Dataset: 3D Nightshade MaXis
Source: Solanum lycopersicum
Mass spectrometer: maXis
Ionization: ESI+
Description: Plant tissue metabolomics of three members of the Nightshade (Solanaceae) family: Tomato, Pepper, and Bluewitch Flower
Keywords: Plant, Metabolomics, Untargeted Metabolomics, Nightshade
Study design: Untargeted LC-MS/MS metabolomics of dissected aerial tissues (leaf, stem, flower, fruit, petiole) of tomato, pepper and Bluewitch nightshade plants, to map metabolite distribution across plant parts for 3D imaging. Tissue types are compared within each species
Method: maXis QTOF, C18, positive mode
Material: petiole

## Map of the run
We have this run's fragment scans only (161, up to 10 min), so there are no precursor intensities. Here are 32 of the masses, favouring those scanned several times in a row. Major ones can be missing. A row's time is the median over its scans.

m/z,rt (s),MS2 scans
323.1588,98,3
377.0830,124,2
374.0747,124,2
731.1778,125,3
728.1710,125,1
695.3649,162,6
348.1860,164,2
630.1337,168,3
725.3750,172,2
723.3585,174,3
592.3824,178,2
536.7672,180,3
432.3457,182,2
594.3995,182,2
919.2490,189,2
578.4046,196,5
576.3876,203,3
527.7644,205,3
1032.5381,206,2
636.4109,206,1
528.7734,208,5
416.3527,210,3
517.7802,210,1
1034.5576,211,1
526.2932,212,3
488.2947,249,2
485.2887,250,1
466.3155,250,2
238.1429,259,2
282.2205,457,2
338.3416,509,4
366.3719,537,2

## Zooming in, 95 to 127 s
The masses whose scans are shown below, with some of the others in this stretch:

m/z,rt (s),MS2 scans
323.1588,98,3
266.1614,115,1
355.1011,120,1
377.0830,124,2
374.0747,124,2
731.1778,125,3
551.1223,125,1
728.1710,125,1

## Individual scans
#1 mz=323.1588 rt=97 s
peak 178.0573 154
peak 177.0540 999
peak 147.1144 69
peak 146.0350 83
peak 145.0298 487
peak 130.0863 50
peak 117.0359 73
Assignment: Likely formula C16H22N2O5 ([M+H]+, ion C16H23N2O5+).
Peak assignments: 130.0863 = C6H12NO2+ (loss of C10H11NO3) | 177.0540 = C10H9O3+ (loss of C6H14N2O2)
Candidates for C16H22N2O5 [M+H]+, with the chance of each: Feruloyl lysine, COc1cc(C=CC(=O)NCCCCC(N)C(=O)O)ccc1O (in silico), p=0.12 | COc1cc(C=CC(=O)NC(CCCCN)C(=O)O)ccc1O (in silico), p=0.03 | other, p=0.85

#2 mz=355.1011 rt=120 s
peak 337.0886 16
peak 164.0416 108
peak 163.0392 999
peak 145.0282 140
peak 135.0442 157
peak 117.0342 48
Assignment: Putatively Chlorogenic Acid (C16H18O9, [M+H]+): O=C(C=Cc1ccc(O)c(O)c1)OC1CC(O)(C(=O)O)CC(O)C1O The isomer Cryptochlorogenic acid (O=C(C=Cc1ccc(O)c(O)c1)OC1C(O)CC(O)(C(=O)O)CC1O) fits about as well.
Peak assignments: 117.0342 = C8H5O+ | 135.0442 = C8H7O2+ | 145.0282 = C9H5O2+ | 163.0392 = C9H7O3+ (loss of C7H12O6)

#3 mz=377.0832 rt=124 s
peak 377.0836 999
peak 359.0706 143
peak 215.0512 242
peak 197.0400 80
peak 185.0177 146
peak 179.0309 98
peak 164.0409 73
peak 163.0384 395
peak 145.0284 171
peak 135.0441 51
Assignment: Elutes with scan 2, and the two masses fit one molecule, C16H18O9, as [M+H]+ there and [M+Na]+ here. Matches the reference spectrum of Chlorogenic Acid. Formula C16H18O9, ion [M+Na]+, structure O=C(C=Cc1ccc(O)c(O)c1)OC1CC(O)(C(=O)O)CC(O)C1O. Ambiguous: Cryptochlorogenic acid (O=C(C=Cc1ccc(O)c(O)c1)OC1C(O)CC(O)(C(=O)O)CC1O) fits too.
Peak assignments: 163.0384 = C9H7O3+ | 179.0309 = C7H8NaO4+ (loss of C9H10O5) | 215.0512 = C7H12NaO6+ (loss of C9H6O3) | 359.0706 = C16H16NaO8+ (loss of H2O) | 377.0836 = precursor

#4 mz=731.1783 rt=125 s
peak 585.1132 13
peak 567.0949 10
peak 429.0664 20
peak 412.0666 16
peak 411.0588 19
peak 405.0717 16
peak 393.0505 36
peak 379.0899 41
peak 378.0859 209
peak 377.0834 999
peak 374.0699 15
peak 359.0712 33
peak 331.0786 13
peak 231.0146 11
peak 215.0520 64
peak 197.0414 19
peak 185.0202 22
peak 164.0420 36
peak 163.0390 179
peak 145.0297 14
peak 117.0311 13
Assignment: Comes out with scan 2, and together they fit one molecule, C16H18O9, as [M+H]+ there and [2M+Na]+ here. The ion is then C32H36NaO18+.
Peak assignments: 163.0390 = C9H7O3+ | 215.0520 = C7H12NaO6+

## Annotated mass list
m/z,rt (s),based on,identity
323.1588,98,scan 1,probably C16H22N2O5 [M+H]+
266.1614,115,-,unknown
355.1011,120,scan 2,"putatively Chlorogenic Acid or an isomer, C16H18O9 [M+H]+"
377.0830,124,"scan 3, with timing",probably [M+Na]+ of the molecule that gives 355.1011 (putatively Chlorogenic Acid or an isomer)
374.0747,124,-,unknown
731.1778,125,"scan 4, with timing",probably [2M+Na]+ of the molecule that gives 355.1011 (putatively Chlorogenic Acid or an isomer)
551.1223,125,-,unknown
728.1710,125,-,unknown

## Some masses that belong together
- At 120 s, 3 masses probably come from one molecule, putatively Chlorogenic Acid or an isomer (C16H18O9): 355.1011 [M+H]+, 377.0830 [M+Na]+ and 731.1778 [2M+Na]+.